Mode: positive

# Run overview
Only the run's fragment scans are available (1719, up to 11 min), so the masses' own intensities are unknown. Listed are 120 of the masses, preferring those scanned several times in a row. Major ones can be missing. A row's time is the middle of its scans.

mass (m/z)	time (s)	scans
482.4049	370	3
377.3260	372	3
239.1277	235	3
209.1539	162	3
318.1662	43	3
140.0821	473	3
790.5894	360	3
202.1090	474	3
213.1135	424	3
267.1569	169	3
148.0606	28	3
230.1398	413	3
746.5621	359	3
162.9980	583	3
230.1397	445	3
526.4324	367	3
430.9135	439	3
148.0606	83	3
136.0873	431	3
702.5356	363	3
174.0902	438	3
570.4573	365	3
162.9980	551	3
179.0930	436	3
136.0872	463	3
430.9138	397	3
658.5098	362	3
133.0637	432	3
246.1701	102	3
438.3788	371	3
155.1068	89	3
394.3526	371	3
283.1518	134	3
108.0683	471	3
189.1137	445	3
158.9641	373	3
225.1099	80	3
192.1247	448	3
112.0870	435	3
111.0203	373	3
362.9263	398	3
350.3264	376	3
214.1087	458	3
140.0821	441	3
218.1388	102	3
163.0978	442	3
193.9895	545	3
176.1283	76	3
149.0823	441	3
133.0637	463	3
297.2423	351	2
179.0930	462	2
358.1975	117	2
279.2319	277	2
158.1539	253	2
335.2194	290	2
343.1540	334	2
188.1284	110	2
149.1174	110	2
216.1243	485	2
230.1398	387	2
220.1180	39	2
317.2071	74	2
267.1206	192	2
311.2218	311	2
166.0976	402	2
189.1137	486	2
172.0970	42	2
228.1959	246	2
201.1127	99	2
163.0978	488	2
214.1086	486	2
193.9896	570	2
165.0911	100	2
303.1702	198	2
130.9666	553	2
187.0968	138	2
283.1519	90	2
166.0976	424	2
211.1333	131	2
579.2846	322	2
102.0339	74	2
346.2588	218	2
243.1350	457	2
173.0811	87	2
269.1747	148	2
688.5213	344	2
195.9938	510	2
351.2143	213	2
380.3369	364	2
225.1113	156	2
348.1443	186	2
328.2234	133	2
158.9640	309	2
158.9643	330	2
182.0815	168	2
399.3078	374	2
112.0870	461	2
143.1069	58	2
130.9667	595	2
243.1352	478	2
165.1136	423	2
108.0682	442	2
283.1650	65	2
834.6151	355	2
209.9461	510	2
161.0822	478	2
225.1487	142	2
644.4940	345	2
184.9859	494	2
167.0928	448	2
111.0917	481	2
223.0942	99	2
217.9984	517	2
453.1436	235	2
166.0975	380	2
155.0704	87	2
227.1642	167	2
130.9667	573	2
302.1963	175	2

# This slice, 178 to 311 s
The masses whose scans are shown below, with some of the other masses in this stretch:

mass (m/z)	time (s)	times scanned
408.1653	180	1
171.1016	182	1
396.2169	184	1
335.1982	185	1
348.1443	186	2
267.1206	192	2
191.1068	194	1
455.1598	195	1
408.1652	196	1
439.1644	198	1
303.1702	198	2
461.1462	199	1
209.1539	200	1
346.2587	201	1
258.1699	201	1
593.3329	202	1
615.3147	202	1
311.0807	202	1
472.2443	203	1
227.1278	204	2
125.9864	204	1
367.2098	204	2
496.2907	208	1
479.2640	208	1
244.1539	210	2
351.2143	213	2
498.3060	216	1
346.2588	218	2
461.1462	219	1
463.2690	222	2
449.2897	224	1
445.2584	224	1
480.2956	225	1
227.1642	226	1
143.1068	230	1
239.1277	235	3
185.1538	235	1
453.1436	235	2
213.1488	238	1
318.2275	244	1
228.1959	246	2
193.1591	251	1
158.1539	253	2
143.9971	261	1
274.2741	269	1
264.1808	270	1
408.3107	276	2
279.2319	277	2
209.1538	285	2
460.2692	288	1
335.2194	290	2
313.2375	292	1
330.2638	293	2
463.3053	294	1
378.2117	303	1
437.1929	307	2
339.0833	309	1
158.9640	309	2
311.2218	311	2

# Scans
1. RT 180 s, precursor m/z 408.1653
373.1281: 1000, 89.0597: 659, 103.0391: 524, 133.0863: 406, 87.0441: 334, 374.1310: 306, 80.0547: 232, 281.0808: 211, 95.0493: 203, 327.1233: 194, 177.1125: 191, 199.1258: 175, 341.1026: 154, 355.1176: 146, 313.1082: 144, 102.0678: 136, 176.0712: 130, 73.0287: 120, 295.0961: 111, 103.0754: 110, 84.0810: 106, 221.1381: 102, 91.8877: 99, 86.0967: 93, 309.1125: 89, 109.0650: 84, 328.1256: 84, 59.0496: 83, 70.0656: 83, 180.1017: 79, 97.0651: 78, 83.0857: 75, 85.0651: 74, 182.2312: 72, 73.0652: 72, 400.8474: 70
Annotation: C20H26NO8+; most likely C20H22O8 as [M+NH4]+. No structure assigned. Confidence 0.97.
Peak formulas, by exact mass:
- 373.1281: C20H21O7+ (H2O + NH3 lost)
- 355.1176: C20H19O6+ (2 H2O + NH3 lost)
- 341.1026: C19H17O6+
- 327.1233: C19H19O5+
- 313.1082: C18H17O5+
- 309.1125: C19H17O4+
- 295.0961: C18H15O4+
- 281.0808: C17H13O4+
- 221.1381: C10H21O5+
- 180.1017: C10H14NO2+
- 177.1125: C8H17O4+
- 176.0712: C10H10NO2+
- 133.0863: C6H13O3+
- 109.0650: C7H9O+
- 103.0754: C5H11O2+
- 103.0391: C4H7O3+
- 97.0651: C6H9O+
- 95.0493: C6H7O+
- 89.0597: C4H9O2+
- 87.0441: C4H7O2+
- 85.0651: C5H9O+
- 83.0857: C6H11+
- 73.0652: C4H9O+
- 73.0287: C3H5O2+
- 59.0496: C3H7O+

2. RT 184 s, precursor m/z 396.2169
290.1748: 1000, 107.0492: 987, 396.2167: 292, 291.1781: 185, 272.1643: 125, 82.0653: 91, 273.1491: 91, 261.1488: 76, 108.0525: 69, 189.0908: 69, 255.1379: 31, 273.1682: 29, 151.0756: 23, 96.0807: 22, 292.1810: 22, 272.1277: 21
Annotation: C24H30NO4+; most likely C24H29NO4 as [M+H]+. No structure assigned. Confidence 0.97.
Peak formulas, by exact mass:
- 396.2167: precursor
- 290.1748: C17H24NO3+
- 273.1491: C17H21O3+
- 272.1643: C17H22NO2+
- 261.1488: C16H21O3+
- 189.0908: C12H13O2+
- 107.0492: C7H7O+
- 82.0653: C5H8N+

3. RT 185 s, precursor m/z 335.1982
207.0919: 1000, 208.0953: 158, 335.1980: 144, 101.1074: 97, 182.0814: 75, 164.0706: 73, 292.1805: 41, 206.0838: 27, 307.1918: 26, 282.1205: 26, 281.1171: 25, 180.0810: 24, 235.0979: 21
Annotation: C19H23N6+; most likely C19H22N6 as [M+H]+. No structure assigned. Confidence 0.98. Class: Benzene and substituted derivatives.
Peak formulas, by exact mass:
- 335.1980: precursor
- 207.0919: C14H11N2+
- 101.1074: C5H13N2+
Possible structures for C19H22N6 [M+H]+ (probability):
- CCCCC(N)=NCc1ccc(-c2ccccc2-c2nn[nH]n2)cc1 29%
- CN1CCN(Cc2ccc(-c3ccccc3-c3nn[nH]n3)cc2)CC1 17%
- none of these 54%

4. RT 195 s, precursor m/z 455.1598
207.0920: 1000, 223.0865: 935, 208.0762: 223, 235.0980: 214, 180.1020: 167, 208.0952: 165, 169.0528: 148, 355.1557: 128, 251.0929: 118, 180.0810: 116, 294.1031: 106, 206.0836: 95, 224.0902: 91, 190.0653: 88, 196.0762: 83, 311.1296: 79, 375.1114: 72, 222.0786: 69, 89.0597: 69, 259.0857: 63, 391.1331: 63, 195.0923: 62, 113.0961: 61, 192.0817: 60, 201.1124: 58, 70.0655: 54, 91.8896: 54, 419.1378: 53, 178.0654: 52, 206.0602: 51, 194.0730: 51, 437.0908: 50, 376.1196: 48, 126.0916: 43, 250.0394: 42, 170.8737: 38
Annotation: C22H24ClN6O3+; most likely C22H23ClN6O3 as [M+H]+. No structure assigned. Confidence 0.94. Class: Azoles.
Peak formulas, by exact mass:
- 419.1378: C22H20ClN6O+ (2 H2O lost)
- 375.1114: C20H16ClN6+
- 355.1557: C22H19N4O+
- 311.1296: C20H15N4+
- 294.1031: C20H12N3+
- 251.0929: C14H11N4O+
- 235.0980: C14H11N4+
- 223.0865: C14H11N2O+
- 208.0762: C14H10NO+
- 207.0920: C14H11N2+
- 206.0602: C14H8NO+
- 196.0762: C13H10NO+
- 195.0923: C13H11N2+
- 194.0730: C11H13ClN+
- 192.0817: C14H10N+
- 190.0653: C14H8N+
- 180.0810: C13H10N+
- 178.0654: C13H8N+
- 169.0528: C8H10ClN2+
- 126.0916: C7H12NO+
- 113.0961: C7H13O+
- 70.0655: C4H8N+

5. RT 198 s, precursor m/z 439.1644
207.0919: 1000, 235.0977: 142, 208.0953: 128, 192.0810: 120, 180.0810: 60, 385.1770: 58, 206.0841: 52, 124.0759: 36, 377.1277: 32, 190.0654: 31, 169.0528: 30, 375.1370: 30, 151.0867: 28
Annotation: [M+H]+ of C22H23ClN6O2; a weak lead is CC(O)CCc1nc(Cl)c(CO)n1Cc1ccc(-c2ccccc2-c2nn[nH]n2)cc1 or something close to it. Confidence 0.52.
Peak formulas, by exact mass:
- 385.1770: C22H21N6O+
- 235.0977: C14H11N4+
- 207.0919: C14H11N2+
- 192.0810: C14H10N+
- 180.0810: C13H10N+
Possible structures for C22H23ClN6O2 [M+H]+ (probability):
- CC(O)CCc1nc(Cl)c(CO)n1Cc1ccc(-c2ccccc2-c2nn[nH]n2)cc1 41%
- CCCC(O)c1nc(Cl)c(CO)n1Cc1ccc(-c2ccccc2-c2nn[nH]n2)cc1 6%
- none of these 53%

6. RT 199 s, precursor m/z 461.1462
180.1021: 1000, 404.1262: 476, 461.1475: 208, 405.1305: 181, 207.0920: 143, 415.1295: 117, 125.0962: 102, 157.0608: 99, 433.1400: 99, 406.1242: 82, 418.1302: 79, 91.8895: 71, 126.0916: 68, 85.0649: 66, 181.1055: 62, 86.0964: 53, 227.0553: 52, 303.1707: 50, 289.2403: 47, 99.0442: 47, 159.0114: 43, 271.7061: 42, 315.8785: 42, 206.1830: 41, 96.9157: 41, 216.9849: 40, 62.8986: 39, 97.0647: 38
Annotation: Elutes with scan 5, and the two masses fit one molecule, C22H23ClN6O2, as [M+H]+ there and [M+Na]+ here. From this scan alone: [M+Na]+ of C22H23ClN6O2; a weak lead is CCCC(O)c1nc(Cl)c(CO)n1Cc1ccc(-c2ccccc2-c2nn[nH]n2)cc1 or something close to it. A better scan would help confirm this. Confidence 0.50.
Peak formulas, by exact mass:
- 461.1475: precursor
- 404.1262: C20H20ClN5NaO+ (C2H3NO lost)
- 227.0553: C8H13ClN2NaO2+
- 126.0916: C7H12NO+
- 125.0962: C8H13O+
- 99.0442: C5H7O2+
- 86.0964: C5H12N+
- 85.0649: C5H9O+
Possible structures for C22H23ClN6O2 [M+Na]+ (probability):
- CCCC(O)c1nc(Cl)c(CO)n1Cc1ccc(-c2ccccc2-c2nn[nH]n2)cc1 17%
- CC(O)CCc1nc(Cl)c(CO)n1Cc1ccc(-c2ccccc2-c2nn[nH]n2)cc1 13%
- CCCCc1nc(Cl)c(C(O)O)n1Cc1ccc(-c2ccccc2-c2nn[nH]n2)cc1 9%
- none of these 61%

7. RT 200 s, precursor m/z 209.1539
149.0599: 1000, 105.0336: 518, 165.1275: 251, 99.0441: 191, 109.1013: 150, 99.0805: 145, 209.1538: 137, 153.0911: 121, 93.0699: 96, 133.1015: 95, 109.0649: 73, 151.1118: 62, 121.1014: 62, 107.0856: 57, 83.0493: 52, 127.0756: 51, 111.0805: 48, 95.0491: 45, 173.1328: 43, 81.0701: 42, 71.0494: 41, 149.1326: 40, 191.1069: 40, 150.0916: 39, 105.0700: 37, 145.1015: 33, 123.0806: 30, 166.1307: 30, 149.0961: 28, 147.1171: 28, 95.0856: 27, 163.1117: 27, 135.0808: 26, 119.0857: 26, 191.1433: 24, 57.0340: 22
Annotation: C13H21O2+; most likely C13H20O2 as [M+H]+. No structure assigned. Confidence 0.89.
Peak formulas, by exact mass:
- 209.1538: precursor
- 173.1328: C13H17+ (2 H2O lost)
- 165.1275: C11H17O+ (C2H4O lost)
- 153.0911: C9H13O2+ (C4H8 lost)
- 151.1118: C10H15O+ (C3H6O lost)
- 149.1326: C11H17+ (C2H4O2 lost)
- 133.1015: C10H13+ (C3H8O2 lost)
- 127.0756: C7H11O2+ (C6H10 lost)
- 121.1014: C9H13+ (C4H8O2 lost)
- 111.0805: C7H11O+ (C6H10O lost)
- 109.1013: C8H13+
- 109.0649: C7H9O+
- 107.0856: C8H11+
- 105.0336: C7H5O+
- 99.0805: C6H11O+
- 99.0441: C5H7O2+
- 95.0491: C6H7O+
- 93.0699: C7H9+
- 83.0493: C5H7O+
- 81.0701: C6H9+
- 71.0494: C4H7O+

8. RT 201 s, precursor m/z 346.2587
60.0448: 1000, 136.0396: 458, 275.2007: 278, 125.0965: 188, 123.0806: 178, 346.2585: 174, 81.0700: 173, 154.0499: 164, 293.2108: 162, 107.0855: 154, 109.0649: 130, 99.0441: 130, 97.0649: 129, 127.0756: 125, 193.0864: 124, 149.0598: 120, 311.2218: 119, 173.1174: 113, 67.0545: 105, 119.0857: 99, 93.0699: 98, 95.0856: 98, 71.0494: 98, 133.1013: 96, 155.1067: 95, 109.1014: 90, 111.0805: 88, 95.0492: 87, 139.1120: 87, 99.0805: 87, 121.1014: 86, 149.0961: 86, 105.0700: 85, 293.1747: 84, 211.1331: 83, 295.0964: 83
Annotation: Ion formula C18H36NO5+; adduct and structure open. A better scan would help confirm this. Confidence 0.94.
Peak formulas, by exact mass:
- 346.2585: precursor
- 311.2218: C18H31O4+ (H2O + NH3 lost)
- 293.2108: C18H29O3+ (2 H2O + NH3 lost)
- 275.2007: C18H27O2+
- 173.1174: C9H17O3+
- 155.1067: C9H15O2+
- 154.0499: C7H8NO3+
- 149.0961: C10H13O+
- 149.0598: C9H9O2+
- 139.1120: C9H15O+
- 133.1013: C10H13+
- 127.0756: C7H11O2+
- 125.0965: C8H13O+
- 123.0806: C8H11O+
- 121.1014: C9H13+
- 119.0857: C9H11+
- 111.0805: C7H11O+
- 109.1014: C8H13+
- 109.0649: C7H9O+
- 107.0855: C8H11+
- 105.0700: C8H9+
- 99.0805: C6H11O+
- 99.0441: C5H7O2+
- 97.0649: C6H9O+
- 95.0856: C7H11+
- 95.0492: C6H7O+
- 93.0699: C7H9+
- 81.0700: C6H9+
- 71.0494: C4H7O+
- 67.0545: C5H7+

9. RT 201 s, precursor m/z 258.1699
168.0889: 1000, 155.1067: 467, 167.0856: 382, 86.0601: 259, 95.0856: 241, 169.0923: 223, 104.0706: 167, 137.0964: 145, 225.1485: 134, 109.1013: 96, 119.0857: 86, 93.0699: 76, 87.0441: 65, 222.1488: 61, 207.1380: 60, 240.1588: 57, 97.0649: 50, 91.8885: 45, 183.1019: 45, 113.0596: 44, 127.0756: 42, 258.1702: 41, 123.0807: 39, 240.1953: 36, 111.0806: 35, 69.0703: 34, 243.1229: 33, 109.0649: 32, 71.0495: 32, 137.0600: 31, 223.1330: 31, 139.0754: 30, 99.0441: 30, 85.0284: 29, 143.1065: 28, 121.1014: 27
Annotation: Ion formula C13H24NO4+; adduct and structure open. A better scan would help confirm this. Much of the strong signal is not assigned to this ion.

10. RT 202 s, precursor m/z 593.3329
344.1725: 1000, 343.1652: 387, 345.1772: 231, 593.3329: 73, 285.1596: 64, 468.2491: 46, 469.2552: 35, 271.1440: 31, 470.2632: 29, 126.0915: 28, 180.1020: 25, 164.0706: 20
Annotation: C33H45N4O6+; most likely C33H44N4O6 as [M+H]+. No structure assigned. Confidence 0.74. Class: Tetrapyrroles and derivatives.
Peak formulas, by exact mass:
- 593.3329: precursor
- 468.2491: C26H34N3O5+
- 344.1725: C19H24N2O4+•
- 343.1652: C19H23N2O4+
- 285.1596: C17H21N2O2+
Possible structures for C33H44N4O6 [M+H]+ (probability):
- CCC1=C(C)C(Cc2[nH]c(C=C3N=C(CC4NC(=O)C(C)C4CC)C(C)=C3CCC(=O)O)c(CCC(=O)O)c2C)NC1=O (in silico) 16%
- none of these 84%

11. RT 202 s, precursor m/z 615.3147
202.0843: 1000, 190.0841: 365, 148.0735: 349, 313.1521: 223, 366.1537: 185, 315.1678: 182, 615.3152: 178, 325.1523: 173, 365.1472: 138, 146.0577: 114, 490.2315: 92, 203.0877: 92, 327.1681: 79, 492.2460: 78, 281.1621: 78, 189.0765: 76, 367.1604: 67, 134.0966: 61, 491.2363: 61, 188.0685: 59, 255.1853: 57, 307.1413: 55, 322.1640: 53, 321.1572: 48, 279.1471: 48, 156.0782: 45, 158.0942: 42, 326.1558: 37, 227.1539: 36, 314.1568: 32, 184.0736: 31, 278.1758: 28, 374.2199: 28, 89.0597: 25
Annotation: Appears at about the same time as scan 10, and the two masses fit one molecule, C33H44N4O6, as [M+H]+ there and [M+Na]+ here. [M+Na]+ of C33H44N4O6; best candidate, uncertain: Urobilinogen, CCC1=C(C)C(Cc2[nH]c(Cc3[nH]c(CC4NC(=O)C(C)=C4CC)c(C)c3CCC(=O)O)c(CCC(=O)O)c2C)NC1=O. Confidence 0.64. Class: Tetrapyrroles and derivatives.
Peak formulas, by exact mass:
- 615.3152: precursor
- 492.2460: C26H35N3NaO5+
- 490.2315: C26H33N3NaO5+
- 366.1537: C16H22N4O6+•
- 365.1472: C19H22N2NaO4+
- 327.1681: C17H24N2NaO3+
- 325.1523: C17H22N2NaO3+
- 321.1572: C18H22N2NaO2+
- 315.1678: C16H24N2NaO3+
- 313.1521: C16H22N2NaO3+
- 281.1621: C16H22N2NaO+
- 279.1471: C16H20N2NaO+
- 255.1853: C17H23N2+
- 202.0843: C10H13NNaO2+
- 190.0841: C9H13NNaO2+
- 188.0685: C9H11NNaO2+
- 158.0942: C9H13NNa+
- 156.0782: C9H11NNa+
- 148.0735: C7H11NNaO+
- 146.0577: C7H9NNaO+
- 134.0966: C9H12N+
Possible structures for C33H44N4O6 [M+Na]+ (probability):
- Urobilinogen, CCC1=C(C)C(Cc2[nH]c(Cc3[nH]c(CC4NC(=O)C(C)=C4CC)c(C)c3CCC(=O)O)c(CCC(=O)O)c2C)NC1=O 64%
- CCC1=C(C)C(Cc2[nH]c(Cc3[nH]c(CC4NC(=O)C(CC)=C4C)c(C)c3CCC(=O)O)c(CCC(=O)O)c2C)NC1=O 4%
- none of these 32%

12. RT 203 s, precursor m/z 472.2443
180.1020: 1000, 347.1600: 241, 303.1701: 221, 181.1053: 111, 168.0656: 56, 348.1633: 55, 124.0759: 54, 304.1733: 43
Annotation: Tentative composition C25H34N3O6+. A better scan would help confirm this. Confidence 0.89.
Peak formulas, by exact mass:
- 347.1600: C18H23N2O5+
- 303.1701: C17H23N2O3+
- 180.1020: C10H14NO2+
- 168.0656: C8H10NO3+
- 124.0759: C7H10NO+

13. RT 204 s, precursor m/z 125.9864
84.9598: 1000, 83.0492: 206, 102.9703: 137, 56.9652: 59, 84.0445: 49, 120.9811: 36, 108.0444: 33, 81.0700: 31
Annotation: Likely calcium adduct ion: CaC3H4NO2+. Confidence 0.65.

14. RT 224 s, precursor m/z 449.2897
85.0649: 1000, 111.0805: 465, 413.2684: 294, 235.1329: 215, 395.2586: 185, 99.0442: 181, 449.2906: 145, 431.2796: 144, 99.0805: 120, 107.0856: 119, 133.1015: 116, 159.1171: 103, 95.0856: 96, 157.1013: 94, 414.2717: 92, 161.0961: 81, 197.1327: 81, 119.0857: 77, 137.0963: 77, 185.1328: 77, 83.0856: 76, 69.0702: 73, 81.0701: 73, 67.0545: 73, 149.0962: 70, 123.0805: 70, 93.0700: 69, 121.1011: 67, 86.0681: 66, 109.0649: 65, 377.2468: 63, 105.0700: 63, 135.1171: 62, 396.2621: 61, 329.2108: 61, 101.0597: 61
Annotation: Ion formula C26H41O6+; adduct and structure open. Confidence 0.98.
Peak formulas, by exact mass:
- 449.2906: precursor
- 431.2796: C26H39O5+ (H2O lost)
- 413.2684: C26H37O4+ (2 H2O lost)
- 395.2586: C26H35O3+ (3 H2O lost)
- 377.2468: C26H33O2+
- 329.2108: C21H29O3+
- 235.1329: C14H19O3+
- 197.1327: C15H17+
- 185.1328: C14H17+
- 161.0961: C11H13O+
- 159.1171: C12H15+
- 157.1013: C12H13+
- 149.0962: C10H13O+
- 137.0963: C9H13O+
- 135.1171: C10H15+
- 133.1015: C10H13+
- 123.0805: C8H11O+
- 121.1011: C9H13+
- 119.0857: C9H11+
- 111.0805: C7H11O+
- 109.0649: C7H9O+
- 107.0856: C8H11+
- 105.0700: C8H9+
- 101.0597: C5H9O2+
- 99.0805: C6H11O+
- 99.0442: C5H7O2+
- 95.0856: C7H11+
- 93.0700: C7H9+
- 85.0649: C5H9O+
- 83.0856: C6H11+
- 81.0701: C6H9+
- 69.0702: C5H9+
- 67.0545: C5H7+

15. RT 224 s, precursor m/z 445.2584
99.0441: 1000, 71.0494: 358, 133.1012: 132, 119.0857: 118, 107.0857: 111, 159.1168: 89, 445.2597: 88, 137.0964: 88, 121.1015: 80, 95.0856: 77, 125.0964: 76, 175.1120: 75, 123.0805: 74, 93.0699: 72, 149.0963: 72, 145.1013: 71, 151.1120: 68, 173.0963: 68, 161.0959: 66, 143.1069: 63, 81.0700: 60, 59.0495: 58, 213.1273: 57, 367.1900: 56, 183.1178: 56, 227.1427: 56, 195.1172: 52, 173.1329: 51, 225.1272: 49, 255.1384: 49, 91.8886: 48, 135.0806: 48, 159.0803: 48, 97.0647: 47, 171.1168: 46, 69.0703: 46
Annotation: Ion formula C26H37O6+; adduct and structure open. Confidence 0.99.
Peak formulas, by exact mass:
- 445.2597: precursor
- 367.1900: C23H27O4+
- 255.1384: C17H19O2+
- 227.1427: C16H19O+
- 225.1272: C16H17O+
- 213.1273: C15H17O+
- 195.1172: C15H15+
- 183.1178: C14H15+
- 175.1120: C12H15O+
- 173.1329: C13H17+
- 173.0963: C12H13O+
- 171.1168: C13H15+
- 161.0959: C11H13O+
- 159.1168: C12H15+
- 159.0803: C11H11O+
- 151.1120: C10H15O+
- 149.0963: C10H13O+
- 145.1013: C11H13+
- 143.1069: C8H15O2+
- 137.0964: C9H13O+
- 135.0806: C9H11O+
- 133.1012: C10H13+
- 125.0964: C8H13O+
- 123.0805: C8H11O+
- 121.1015: C9H13+
- 119.0857: C9H11+
- 107.0857: C8H11+
- 99.0441: C5H7O2+
- 97.0647: C6H9O+
- 95.0856: C7H11+
- 93.0699: C7H9+
- 81.0700: C6H9+
- 71.0494: C4H7O+
- 69.0703: C5H9+
- 59.0495: C3H7O+

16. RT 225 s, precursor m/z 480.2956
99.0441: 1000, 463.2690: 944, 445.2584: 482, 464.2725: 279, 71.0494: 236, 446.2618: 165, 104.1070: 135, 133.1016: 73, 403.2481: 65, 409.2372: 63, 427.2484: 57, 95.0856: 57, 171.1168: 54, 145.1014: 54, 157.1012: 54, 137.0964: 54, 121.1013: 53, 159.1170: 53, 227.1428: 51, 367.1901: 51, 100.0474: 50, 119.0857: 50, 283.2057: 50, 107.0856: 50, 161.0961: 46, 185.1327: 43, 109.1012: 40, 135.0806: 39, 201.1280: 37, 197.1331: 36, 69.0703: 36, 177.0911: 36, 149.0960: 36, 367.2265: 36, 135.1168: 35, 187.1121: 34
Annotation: Ion formula C26H42NO7+; adduct and structure open. Confidence 1.00.
Peak formulas, by exact mass:
- 463.2690: C26H39O7+ (NH3 lost)
- 445.2584: C26H37O6+ (H2O + NH3 lost)
- 427.2484: C26H35O5+ (2 H2O + NH3 lost)
- 409.2372: C26H33O4+
- 403.2481: C24H35O5+ (C2H7NO2 lost)
- 367.1901: C23H27O4+
- 283.2057: C20H27O+
- 227.1428: C16H19O+
- 185.1327: C14H17+
- 171.1168: C13H15+
- 161.0961: C11H13O+
- 159.1170: C12H15+
- 157.1012: C12H13+
- 145.1014: C11H13+
- 137.0964: C9H13O+
- 133.1016: C10H13+
- 121.1013: C9H13+
- 119.0857: C9H11+
- 109.1012: C8H13+
- 107.0856: C8H11+
- 99.0441: C5H7O2+
- 95.0856: C7H11+
- 71.0494: C4H7O+

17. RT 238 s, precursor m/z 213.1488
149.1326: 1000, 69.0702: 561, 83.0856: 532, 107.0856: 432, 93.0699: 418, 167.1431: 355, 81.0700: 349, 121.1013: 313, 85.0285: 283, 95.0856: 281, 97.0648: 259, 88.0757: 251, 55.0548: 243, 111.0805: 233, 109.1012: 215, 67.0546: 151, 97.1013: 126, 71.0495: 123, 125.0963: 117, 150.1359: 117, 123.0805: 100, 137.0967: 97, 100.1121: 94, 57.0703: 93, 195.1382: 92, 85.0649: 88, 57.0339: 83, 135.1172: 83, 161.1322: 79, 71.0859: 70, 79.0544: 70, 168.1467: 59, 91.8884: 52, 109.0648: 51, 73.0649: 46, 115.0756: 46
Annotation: [M+H-H2O]+ of Dodecanedioic acid (C12H22O4); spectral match. O=C(O)CCCCCCCCCCC(=O)O Chain isomers are possible. Class: Lipids and lipid-like molecules / Fatty Acyls.
Peak formulas, by exact mass:
- 167.1431: C11H19O+ (CH2O2 lost)
- 149.1326: C11H17+ (CH2O2 + H2O lost)
- 135.1172: C10H15+ (C2H6O3 lost)
- 125.0963: C8H13O+ (C4H8O2 lost)
- 121.1013: C9H13+ (C3H8O3 lost)
- 115.0756: C6H11O2+ (C6H10O lost)
- 111.0805: C7H11O+
- 109.1012: C8H13+
- 107.0856: C8H11+
- 97.1013: C7H13+
- 97.0648: C6H9O+
- 95.0856: C7H11+
- 93.0699: C7H9+
- 85.0649: C5H9O+
- 83.0856: C6H11+
- 81.0700: C6H9+
- 79.0544: C6H7+
- 73.0649: C4H9O+
- 71.0859: C5H11+
- 71.0495: C4H7O+
- 69.0702: C5H9+
- 67.0546: C5H7+
- 57.0703: C4H9+
- 57.0339: C3H5O+
- 55.0548: C4H7+

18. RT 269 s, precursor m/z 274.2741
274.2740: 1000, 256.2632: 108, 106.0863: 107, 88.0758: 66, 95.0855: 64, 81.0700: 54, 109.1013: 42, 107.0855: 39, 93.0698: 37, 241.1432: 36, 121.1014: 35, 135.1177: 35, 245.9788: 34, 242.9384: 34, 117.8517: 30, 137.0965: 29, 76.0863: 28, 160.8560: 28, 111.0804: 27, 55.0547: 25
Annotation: Ion formula C16H36NO2+; adduct and structure open. Confidence 1.00. Class: Fatty Acyls.
Peak formulas, by exact mass:
- 274.2740: precursor
- 256.2632: C16H34NO+ (H2O lost)
- 135.1177: C10H15+
- 121.1014: C9H13+
- 111.0804: C7H11O+
- 109.1013: C8H13+
- 107.0855: C8H11+
- 95.0855: C7H11+
- 93.0698: C7H9+
- 81.0700: C6H9+
- 55.0547: C4H7+

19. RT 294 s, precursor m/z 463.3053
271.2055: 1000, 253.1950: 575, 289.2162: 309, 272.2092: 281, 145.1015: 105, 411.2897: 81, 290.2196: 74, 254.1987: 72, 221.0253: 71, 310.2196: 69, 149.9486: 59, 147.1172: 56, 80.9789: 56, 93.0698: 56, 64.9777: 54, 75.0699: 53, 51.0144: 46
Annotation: C27H43O6+; most likely C27H42O6 as [M+H]+. No structure assigned. Confidence 0.96. Class: Steroids and steroid derivatives.
Peak formulas, by exact mass:
- 289.2162: C19H29O2+
- 271.2055: C19H27O+
- 253.1950: C19H25+
- 147.1172: C11H15+
- 145.1015: C11H13+
- 93.0698: C7H9+

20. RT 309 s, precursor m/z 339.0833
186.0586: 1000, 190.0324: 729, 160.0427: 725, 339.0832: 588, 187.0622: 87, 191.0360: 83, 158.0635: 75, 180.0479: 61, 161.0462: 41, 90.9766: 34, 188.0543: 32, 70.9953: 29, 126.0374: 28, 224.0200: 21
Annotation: Level 3: C15H18N2O3S2 | [M+H]+ | Pyochelin Methyl Ester or isomer | COC(=O)C1CSC(C2CSC(c3ccccc3O)=N2)N1C. Belongs to Organic acids and derivatives / Carboxylic acids and derivatives.
Peak formulas, by exact mass:
- 339.0832: precursor
- 190.0324: C10H8NOS+
- 186.0586: C8H12NO2S+
- 180.0479: C9H10NOS+
- 160.0427: C6H10NO2S+
- 158.0635: C7H12NOS+
- 126.0374: C6H8NS+
- 70.9953: C3H3S+

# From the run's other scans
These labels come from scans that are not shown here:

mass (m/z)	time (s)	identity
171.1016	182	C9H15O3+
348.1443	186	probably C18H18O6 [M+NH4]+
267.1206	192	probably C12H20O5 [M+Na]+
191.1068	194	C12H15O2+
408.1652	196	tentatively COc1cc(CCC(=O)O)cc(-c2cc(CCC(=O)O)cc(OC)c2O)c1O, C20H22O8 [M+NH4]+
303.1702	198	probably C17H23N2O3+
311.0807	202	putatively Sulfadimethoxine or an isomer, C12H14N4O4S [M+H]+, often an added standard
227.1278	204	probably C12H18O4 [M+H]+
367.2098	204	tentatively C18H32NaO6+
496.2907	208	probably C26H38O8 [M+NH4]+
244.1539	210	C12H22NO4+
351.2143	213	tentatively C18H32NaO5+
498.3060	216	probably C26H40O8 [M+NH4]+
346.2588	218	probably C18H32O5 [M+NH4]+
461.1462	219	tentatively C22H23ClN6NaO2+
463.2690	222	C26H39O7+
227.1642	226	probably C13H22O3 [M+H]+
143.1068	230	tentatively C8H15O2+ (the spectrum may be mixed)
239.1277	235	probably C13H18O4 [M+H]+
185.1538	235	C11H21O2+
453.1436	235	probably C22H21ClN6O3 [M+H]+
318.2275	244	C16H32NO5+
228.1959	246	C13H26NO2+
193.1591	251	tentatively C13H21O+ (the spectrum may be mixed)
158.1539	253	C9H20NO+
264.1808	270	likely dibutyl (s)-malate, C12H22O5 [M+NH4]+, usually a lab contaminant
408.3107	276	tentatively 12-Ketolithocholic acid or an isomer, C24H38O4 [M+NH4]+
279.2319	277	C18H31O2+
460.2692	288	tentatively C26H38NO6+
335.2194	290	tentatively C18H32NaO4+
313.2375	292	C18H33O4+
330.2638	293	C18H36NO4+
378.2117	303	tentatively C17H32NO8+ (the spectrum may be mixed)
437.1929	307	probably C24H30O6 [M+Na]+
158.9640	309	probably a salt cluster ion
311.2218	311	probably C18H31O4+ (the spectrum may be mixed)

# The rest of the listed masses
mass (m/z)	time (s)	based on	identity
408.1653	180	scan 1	probably C20H22O8 [M+NH4]+
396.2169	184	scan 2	probably C24H29NO4 [M+H]+
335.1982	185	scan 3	probably C19H22N6 [M+H]+
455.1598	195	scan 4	probably C22H23ClN6O3 [M+H]+
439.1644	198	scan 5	tentatively CC(O)CCc1nc(Cl)c(CO)n1Cc1ccc(-c2ccccc2-c2nn[nH]n2)cc1 or an isomer, C22H23ClN6O2 [M+H]+
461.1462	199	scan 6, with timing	tentatively CCCC(O)c1nc(Cl)c(CO)n1Cc1ccc(-c2ccccc2-c2nn[nH]n2)cc1 or an isomer, C22H23ClN6O2 [M+Na]+, though it may just be [M+Na]+ of the molecule that gives 439.1644 (C22H23ClN6O2)
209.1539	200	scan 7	probably C13H20O2 [M+H]+
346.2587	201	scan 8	probably C18H36NO5+
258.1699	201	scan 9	probably C13H24NO4+ (the spectrum may be mixed)
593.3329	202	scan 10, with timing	probably [M+H]+ of the molecule that gives 615.3147 (tentatively Urobilinogen)
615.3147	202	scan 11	tentatively Urobilinogen, C33H44N4O6 [M+Na]+
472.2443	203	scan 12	tentatively C25H34N3O6+
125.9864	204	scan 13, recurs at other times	probably a calcium adduct ion (perhaps background, or a peak's tail)
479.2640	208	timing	probably [M+H]+ of the molecule that gives 496.2907 (C26H38O8)
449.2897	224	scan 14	C26H41O6+
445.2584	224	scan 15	C26H37O6+
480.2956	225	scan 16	C26H42NO7+
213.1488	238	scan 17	putatively Dodecanedioic acid or an isomer, C12H22O4 [M+H-H2O]+
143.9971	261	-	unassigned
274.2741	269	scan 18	C16H36NO2+
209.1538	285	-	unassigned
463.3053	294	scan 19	probably C27H42O6 [M+H]+
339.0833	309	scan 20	tentatively Pyochelin Methyl Ester or an isomer, C15H18N2O3S2 [M+H]+

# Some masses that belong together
- At 202 s, 2 masses probably come from one molecule, tentatively Urobilinogen (C33H44N4O6): 615.3147 [M+Na]+ and 593.3329 [M+H]+.
- At 208 s, 2 masses probably come from one molecule, C26H38O8: 496.2907 [M+NH4]+ and 479.2640 [M+H]+.